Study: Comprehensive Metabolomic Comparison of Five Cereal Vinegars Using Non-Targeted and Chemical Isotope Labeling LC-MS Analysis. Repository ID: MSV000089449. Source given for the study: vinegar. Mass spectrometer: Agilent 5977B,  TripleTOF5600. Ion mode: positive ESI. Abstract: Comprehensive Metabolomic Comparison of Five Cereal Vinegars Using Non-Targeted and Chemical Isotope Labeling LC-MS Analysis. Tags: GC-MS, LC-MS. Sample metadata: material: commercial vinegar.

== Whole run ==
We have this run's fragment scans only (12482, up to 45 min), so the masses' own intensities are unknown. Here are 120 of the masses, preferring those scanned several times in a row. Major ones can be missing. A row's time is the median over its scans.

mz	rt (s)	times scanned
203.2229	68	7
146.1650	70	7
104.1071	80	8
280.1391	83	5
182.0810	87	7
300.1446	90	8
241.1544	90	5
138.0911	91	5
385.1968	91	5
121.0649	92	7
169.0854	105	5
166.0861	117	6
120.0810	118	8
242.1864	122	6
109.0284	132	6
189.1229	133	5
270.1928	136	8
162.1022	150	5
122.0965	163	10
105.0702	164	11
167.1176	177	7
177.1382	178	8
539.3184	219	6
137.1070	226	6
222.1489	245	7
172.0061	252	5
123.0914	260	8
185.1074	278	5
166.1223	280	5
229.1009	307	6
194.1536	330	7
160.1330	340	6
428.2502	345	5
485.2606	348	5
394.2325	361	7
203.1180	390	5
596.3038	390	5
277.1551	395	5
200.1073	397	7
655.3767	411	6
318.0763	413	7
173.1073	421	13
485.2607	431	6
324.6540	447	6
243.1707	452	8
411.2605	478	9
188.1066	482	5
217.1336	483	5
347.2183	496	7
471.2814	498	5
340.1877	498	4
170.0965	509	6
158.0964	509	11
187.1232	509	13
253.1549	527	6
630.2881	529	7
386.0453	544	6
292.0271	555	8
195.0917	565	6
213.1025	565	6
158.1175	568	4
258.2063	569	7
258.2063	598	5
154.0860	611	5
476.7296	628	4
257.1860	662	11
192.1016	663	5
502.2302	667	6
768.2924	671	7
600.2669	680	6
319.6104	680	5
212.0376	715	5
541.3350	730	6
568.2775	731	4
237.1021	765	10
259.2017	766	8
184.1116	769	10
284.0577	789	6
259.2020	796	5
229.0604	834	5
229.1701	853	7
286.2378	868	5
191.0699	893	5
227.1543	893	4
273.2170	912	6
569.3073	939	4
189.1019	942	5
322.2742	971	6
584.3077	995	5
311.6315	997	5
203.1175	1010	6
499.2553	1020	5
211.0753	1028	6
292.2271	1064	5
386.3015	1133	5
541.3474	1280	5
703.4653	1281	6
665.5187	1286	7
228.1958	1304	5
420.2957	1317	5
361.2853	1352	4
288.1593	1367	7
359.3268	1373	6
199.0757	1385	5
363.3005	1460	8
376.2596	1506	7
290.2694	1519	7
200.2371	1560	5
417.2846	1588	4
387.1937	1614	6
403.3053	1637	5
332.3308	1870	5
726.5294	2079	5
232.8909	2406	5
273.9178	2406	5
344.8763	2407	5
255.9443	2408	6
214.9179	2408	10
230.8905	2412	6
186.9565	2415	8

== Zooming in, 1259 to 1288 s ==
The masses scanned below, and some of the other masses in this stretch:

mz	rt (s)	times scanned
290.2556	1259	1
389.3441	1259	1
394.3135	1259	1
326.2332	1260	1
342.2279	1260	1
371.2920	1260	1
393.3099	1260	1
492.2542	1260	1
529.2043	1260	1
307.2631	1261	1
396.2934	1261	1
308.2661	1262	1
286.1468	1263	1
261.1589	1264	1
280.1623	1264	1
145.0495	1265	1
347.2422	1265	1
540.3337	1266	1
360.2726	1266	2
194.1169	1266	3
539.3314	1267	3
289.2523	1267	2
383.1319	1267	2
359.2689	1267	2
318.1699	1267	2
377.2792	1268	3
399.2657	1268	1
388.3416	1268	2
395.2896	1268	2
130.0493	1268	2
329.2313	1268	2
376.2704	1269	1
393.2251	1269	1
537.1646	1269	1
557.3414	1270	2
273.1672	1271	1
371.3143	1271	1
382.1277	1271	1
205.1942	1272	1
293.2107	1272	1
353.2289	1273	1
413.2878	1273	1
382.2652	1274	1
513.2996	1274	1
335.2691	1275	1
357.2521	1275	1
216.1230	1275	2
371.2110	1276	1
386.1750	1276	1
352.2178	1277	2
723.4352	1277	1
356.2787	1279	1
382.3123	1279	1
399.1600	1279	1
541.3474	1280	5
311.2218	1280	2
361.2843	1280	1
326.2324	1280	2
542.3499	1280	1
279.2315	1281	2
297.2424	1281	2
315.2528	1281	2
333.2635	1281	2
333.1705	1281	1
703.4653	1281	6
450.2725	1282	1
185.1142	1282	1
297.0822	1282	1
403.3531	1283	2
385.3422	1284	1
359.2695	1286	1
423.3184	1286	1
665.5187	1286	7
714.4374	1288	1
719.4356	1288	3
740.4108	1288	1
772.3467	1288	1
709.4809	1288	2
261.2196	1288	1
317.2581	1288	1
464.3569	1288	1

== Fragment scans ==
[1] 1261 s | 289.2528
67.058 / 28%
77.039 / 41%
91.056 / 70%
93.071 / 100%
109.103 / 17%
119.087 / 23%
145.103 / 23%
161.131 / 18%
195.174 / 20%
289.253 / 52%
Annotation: Ion formula C20H33O+; adduct and structure open.

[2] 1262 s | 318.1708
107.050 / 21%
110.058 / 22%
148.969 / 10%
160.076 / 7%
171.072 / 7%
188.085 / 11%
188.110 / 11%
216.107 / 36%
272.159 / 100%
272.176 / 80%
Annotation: Best ion formula, uncertain: C18H24NO4+. A better scan would help confirm this. Some main peaks are unassigned, so the spectrum may be mixed.

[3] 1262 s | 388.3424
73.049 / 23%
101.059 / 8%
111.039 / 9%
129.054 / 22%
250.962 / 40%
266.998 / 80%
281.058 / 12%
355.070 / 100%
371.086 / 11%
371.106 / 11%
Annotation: Likely siloxane background ion.

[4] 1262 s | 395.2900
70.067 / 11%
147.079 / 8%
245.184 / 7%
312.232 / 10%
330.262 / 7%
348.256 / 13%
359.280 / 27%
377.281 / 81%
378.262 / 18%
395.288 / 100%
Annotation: Neutral losses: H2O to 377.281.

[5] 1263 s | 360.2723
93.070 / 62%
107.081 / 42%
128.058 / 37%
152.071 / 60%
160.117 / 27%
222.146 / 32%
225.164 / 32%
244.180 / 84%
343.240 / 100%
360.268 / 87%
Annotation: Low-mass fragments fit 93.070 C7H9+.

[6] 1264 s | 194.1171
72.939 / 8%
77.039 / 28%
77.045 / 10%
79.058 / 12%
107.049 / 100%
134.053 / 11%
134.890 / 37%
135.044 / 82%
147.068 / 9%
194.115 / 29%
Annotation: Ion formula C11H16NO2+; adduct and structure open.
Annotated peaks: 135.044: C8H7O2+ loss of C3H9N; 107.049: C7H7O+ loss of C4H9NO; 77.039: C6H5+

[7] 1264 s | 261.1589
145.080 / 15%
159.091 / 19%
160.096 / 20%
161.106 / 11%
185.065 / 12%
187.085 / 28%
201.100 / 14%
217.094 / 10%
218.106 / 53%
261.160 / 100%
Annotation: Ion C15H21N2O2+, likely [M+H]+ of C15H20N2O2; structure open.

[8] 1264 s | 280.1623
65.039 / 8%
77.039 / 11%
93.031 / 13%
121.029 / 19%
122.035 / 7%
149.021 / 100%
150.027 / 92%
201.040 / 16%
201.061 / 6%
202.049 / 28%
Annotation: Low-mass fragments fit 77.039 C6H5+, 65.039 C5H5+.

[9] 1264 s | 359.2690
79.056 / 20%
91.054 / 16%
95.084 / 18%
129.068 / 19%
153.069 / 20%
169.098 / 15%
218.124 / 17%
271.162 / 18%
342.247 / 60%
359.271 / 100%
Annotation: Best ion formula, uncertain: C22H35N2O2+. Another ion of the same compound would help confirm this.

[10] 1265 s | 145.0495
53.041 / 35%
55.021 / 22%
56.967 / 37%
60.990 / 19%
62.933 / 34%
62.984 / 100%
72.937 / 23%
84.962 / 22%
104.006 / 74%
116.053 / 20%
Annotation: Ion formula C6H9O4+; adduct and structure open. Some main peaks are unassigned, so the spectrum may be mixed.

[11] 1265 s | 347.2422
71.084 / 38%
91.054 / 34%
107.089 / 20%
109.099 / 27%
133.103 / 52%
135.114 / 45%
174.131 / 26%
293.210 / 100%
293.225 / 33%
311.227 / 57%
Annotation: Best ion formula, uncertain: C18H35O6+.

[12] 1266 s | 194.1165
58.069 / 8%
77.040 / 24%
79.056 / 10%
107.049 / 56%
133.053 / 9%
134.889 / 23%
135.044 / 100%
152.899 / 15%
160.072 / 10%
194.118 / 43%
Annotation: Best ion formula, uncertain: C11H16NO2+. The call may need more than this one scan.
Annotated peaks: 194.118: precursor; 135.044: C8H7O2+ loss of C3H9N; 107.049: C7H7O+ loss of C4H9NO

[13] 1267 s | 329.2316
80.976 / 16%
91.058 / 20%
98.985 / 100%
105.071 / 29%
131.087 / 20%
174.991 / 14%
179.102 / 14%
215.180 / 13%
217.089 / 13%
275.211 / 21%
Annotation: Best ion formula, uncertain: C18H33O5+. Some main peaks are unassigned, so the spectrum may be mixed.

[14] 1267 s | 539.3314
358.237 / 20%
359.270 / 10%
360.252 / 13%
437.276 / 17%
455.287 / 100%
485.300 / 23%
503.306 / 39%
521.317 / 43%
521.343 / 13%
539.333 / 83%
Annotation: Neutral losses: 3 H2O to 485.300, C6H12O6 to 359.270.

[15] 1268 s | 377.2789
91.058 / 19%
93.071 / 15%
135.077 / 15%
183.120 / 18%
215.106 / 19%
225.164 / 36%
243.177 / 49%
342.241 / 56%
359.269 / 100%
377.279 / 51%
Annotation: Ion formula C22H37N2O3+; adduct and structure open.
Annotated peaks: 377.279: precursor; 359.269: C22H35N2O2+ loss of H2O; 243.177: C17H23O+; 135.077: C4H11N2O3+; 93.071: C7H9+

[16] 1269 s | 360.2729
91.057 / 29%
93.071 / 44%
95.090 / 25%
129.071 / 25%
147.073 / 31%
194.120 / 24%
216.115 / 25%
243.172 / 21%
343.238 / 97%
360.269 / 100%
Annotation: Low-mass fragments fit 129.071 C10H9+, 93.071 C7H9+.

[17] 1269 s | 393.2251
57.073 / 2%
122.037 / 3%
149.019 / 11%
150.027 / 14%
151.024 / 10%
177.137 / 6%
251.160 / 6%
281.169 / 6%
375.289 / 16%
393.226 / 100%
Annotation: Best ion formula, uncertain: C20H34NaO6+. The call may need more than this one scan.

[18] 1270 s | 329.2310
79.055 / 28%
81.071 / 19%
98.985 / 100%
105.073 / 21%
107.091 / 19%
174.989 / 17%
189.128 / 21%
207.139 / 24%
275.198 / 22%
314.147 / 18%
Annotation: Ion C18H33O5+, likely [M+H]+ of C18H32O5; structure open. Some main peaks are unassigned, so the spectrum may be mixed.

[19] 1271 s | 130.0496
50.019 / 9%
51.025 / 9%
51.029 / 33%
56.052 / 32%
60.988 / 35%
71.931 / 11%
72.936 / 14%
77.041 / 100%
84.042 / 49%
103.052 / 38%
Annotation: Ion formula C5H8NO3+; adduct and structure open. Some main peaks are unassigned, so the spectrum may be mixed.

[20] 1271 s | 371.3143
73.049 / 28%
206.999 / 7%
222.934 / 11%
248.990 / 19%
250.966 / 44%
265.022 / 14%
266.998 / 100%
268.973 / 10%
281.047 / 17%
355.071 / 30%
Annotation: Likely siloxane background ion.

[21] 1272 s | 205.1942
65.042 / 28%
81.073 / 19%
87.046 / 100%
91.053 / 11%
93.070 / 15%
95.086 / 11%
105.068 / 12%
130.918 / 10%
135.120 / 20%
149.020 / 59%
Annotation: Best ion formula, uncertain: C15H25+. The call may need more than this one scan. Some main peaks are unassigned, so the spectrum may be mixed.

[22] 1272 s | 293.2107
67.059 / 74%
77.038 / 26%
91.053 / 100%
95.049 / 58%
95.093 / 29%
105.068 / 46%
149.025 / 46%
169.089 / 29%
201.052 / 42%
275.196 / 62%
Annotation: Best ion formula, uncertain: C18H29O3+.

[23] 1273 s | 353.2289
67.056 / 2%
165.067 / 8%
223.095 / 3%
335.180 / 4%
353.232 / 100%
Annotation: Best ion formula, uncertain: C18H34NaO5+. Another ion of the same compound would help confirm this.
Annotated peaks: 353.232: precursor; 223.095: C10H16NaO4+

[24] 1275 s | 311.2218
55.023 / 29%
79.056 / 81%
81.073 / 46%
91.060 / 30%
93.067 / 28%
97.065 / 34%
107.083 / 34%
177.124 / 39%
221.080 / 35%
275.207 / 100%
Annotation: Ion formula C18H31O4+; adduct and structure open. Some main peaks are unassigned, so the spectrum may be mixed.

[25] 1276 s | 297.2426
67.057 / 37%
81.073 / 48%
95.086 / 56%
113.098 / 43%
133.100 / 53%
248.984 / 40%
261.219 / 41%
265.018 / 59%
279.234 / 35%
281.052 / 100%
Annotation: Best ion formula, uncertain: C18H33O3+. Some main peaks are unassigned, so the spectrum may be mixed.

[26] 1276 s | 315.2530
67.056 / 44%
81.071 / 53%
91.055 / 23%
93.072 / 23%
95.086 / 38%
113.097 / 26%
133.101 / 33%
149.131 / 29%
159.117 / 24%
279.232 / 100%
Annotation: Ion C18H35O4+, likely [M+H]+ of C18H34O4; structure open. Likely class: Fatty Acyls.
Annotated peaks: 279.232: C18H31O2+ loss of 2 H2O; 159.117: C12H15+; 133.101: C10H13+; 113.097: C7H13O+; 95.086: C7H11+; 91.055: C7H7+; 81.071: C6H9+

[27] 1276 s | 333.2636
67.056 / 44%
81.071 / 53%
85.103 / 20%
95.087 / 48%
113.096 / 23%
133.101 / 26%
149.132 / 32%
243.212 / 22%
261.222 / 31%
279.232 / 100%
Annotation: Ion C18H37O5+, likely [M+H]+ of C18H36O5; structure open. Likely class: Fatty Acyls.
Structure candidates for C18H36O5 [M+H]+, most likely first: CCCCCC(O)C(O)CC(O)CCCCCCCCC(=O)O (in silico) 5%; 9,10,13-trihydroxystearic acid, CCCCCC(O)CCC(O)C(O)CCCCCCCC(=O)O 4%; 9,12,13-trihydroxyoctadecanoic acid, CCCCCC(O)C(O)CCC(O)CCCCCCCC(=O)O (in silico) 3%; something else 88%
Annotated peaks: 279.232: C18H31O2+ loss of 3 H2O; 261.222: C18H29O+; 243.212: C18H27+; 149.132: C11H17+; 133.101: C10H13+; 113.096: C7H13O+; 95.087: C7H11+

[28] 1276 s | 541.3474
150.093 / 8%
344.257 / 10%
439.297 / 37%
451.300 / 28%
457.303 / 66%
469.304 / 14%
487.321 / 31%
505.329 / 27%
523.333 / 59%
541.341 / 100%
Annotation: Neutral losses: 2 H2O to 505.329. Low-mass fragments fit 150.093 C9H12NO+.

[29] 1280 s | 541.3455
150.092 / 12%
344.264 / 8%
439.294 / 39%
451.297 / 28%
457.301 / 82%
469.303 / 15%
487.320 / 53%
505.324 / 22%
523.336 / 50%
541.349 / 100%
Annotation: Neutral losses: H2O to 523.336, 2 H2O to 505.324.

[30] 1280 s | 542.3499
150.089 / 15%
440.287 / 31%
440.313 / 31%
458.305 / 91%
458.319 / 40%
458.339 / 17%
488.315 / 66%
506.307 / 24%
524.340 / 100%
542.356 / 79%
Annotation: Neutral losses: H2O to 524.340.

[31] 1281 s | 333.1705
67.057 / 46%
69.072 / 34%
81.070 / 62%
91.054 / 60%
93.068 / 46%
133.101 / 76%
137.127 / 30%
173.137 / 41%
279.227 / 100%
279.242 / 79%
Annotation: Best ion formula, uncertain: C19H25O5+.

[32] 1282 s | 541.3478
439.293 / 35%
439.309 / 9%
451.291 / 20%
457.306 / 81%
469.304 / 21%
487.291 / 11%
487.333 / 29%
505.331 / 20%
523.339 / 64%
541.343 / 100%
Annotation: Neutral losses: H2O to 523.339, 2 H2O to 505.331.

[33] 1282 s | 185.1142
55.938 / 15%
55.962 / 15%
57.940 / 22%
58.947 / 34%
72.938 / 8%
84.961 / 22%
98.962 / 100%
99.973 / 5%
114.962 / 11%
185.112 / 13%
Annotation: Likely inorganic or metal-containing ion.

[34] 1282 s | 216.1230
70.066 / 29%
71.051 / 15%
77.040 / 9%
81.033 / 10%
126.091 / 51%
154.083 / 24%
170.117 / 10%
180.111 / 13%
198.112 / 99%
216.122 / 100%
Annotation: Ion formula C10H18NO4+; adduct and structure open.
Annotated peaks: 216.122: precursor; 198.112: C10H16NO3+ loss of H2O; 170.117: C9H16NO2+ loss of CH2O2; 126.091: C7H12NO+ loss of C3H6O3; 81.033: C5H5O+; 77.040: C6H5+; 70.066: C4H8N+

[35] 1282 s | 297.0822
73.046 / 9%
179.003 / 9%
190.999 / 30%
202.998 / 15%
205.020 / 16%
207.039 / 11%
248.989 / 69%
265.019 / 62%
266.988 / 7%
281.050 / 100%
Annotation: Likely siloxane background ion.

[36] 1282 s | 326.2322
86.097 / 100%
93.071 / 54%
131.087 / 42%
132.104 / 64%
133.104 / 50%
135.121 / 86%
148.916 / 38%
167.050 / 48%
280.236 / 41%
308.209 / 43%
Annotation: Ion formula C18H32NO4+; adduct and structure open. Some main peaks are unassigned, so the spectrum may be mixed.

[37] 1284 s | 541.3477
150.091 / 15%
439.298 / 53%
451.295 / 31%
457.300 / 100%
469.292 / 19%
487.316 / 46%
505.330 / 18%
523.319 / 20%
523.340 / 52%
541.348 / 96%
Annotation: Neutral losses: H2O to 523.340, 2 H2O to 505.330, 3 H2O to 487.316.

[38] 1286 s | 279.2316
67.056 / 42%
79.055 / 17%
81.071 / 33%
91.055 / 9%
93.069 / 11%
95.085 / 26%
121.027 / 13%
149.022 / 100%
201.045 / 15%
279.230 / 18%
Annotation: Ion formula C18H31O2+; adduct and structure open. A better scan would help confirm this.

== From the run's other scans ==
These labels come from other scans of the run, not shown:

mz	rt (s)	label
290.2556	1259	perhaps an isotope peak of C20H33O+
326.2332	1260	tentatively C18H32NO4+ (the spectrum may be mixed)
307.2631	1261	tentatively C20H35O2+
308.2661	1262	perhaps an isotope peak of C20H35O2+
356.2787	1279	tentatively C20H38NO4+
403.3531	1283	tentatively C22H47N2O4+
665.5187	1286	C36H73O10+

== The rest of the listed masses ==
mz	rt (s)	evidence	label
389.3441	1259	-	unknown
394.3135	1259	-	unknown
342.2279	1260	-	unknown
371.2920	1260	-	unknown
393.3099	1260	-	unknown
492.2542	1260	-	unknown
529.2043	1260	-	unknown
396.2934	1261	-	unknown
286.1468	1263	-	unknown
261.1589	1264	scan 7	probably C15H20N2O2 [M+H]+
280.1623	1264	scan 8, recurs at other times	unknown (perhaps background, or a peak's tail)
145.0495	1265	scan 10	probably C6H9O4+ (the spectrum may be mixed)
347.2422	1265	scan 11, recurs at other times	tentatively C18H35O6+ (perhaps background, or a peak's tail)
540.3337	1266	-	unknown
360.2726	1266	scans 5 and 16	unknown
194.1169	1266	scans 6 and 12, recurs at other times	C11H16NO2+ (perhaps background, or a peak's tail)
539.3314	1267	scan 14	unknown
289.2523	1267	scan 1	probably C20H33O+
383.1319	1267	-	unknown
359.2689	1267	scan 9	tentatively C22H35N2O2+
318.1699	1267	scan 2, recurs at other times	tentatively C18H24NO4+ (the spectrum may be mixed) (perhaps background, or a peak's tail)
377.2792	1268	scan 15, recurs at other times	C22H37N2O3+ (perhaps background, or a peak's tail)
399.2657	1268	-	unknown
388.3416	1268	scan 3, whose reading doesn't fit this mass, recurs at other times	unknown (perhaps background, or a peak's tail)
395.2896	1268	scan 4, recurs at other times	unknown (perhaps background, or a peak's tail)
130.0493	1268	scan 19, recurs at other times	probably C5H8NO3+ (the spectrum may be mixed) (perhaps background, or a peak's tail)
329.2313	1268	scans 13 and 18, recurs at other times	probably C18H32O5 [M+H]+ (the spectrum may be mixed) (perhaps background, or a peak's tail)
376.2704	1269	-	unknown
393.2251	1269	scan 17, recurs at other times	tentatively C20H34NaO6+ (perhaps background, or a peak's tail)
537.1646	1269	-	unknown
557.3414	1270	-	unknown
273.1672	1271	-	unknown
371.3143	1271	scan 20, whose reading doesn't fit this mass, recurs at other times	unknown (perhaps background, or a peak's tail)
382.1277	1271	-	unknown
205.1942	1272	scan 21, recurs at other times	tentatively C15H25+ (the spectrum may be mixed) (perhaps background, or a peak's tail)
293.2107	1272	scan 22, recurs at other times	tentatively C18H29O3+ (perhaps background, or a peak's tail)
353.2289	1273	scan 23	tentatively C18H34NaO5+
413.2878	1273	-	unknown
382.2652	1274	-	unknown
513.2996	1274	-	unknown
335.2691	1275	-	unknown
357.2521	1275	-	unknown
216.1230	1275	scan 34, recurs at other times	C10H18NO4+ (perhaps background, or a peak's tail)
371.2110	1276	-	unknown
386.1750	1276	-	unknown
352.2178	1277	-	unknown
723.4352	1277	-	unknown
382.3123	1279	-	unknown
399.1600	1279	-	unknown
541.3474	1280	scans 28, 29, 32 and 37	unknown
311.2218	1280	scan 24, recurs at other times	probably C18H31O4+ (the spectrum may be mixed) (perhaps background, or a peak's tail)
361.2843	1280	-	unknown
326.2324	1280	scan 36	probably C18H32NO4+ (the spectrum may be mixed)
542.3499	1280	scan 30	unknown
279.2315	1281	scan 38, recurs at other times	probably C18H31O2+ (perhaps background, or a peak's tail)
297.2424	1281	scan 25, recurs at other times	tentatively C18H33O3+ (the spectrum may be mixed) (perhaps background, or a peak's tail)
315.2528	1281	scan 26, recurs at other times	probably C18H34O4 [M+H]+ (perhaps background, or a peak's tail)
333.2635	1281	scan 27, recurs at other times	probably C18H36O5 [M+H]+ (perhaps background, or a peak's tail)
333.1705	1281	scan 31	tentatively C19H25O5+
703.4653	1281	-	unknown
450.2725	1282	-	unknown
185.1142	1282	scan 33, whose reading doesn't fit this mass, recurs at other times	unknown (perhaps background, or a peak's tail)
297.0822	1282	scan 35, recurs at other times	probably a siloxane background ion (perhaps background, or a peak's tail)
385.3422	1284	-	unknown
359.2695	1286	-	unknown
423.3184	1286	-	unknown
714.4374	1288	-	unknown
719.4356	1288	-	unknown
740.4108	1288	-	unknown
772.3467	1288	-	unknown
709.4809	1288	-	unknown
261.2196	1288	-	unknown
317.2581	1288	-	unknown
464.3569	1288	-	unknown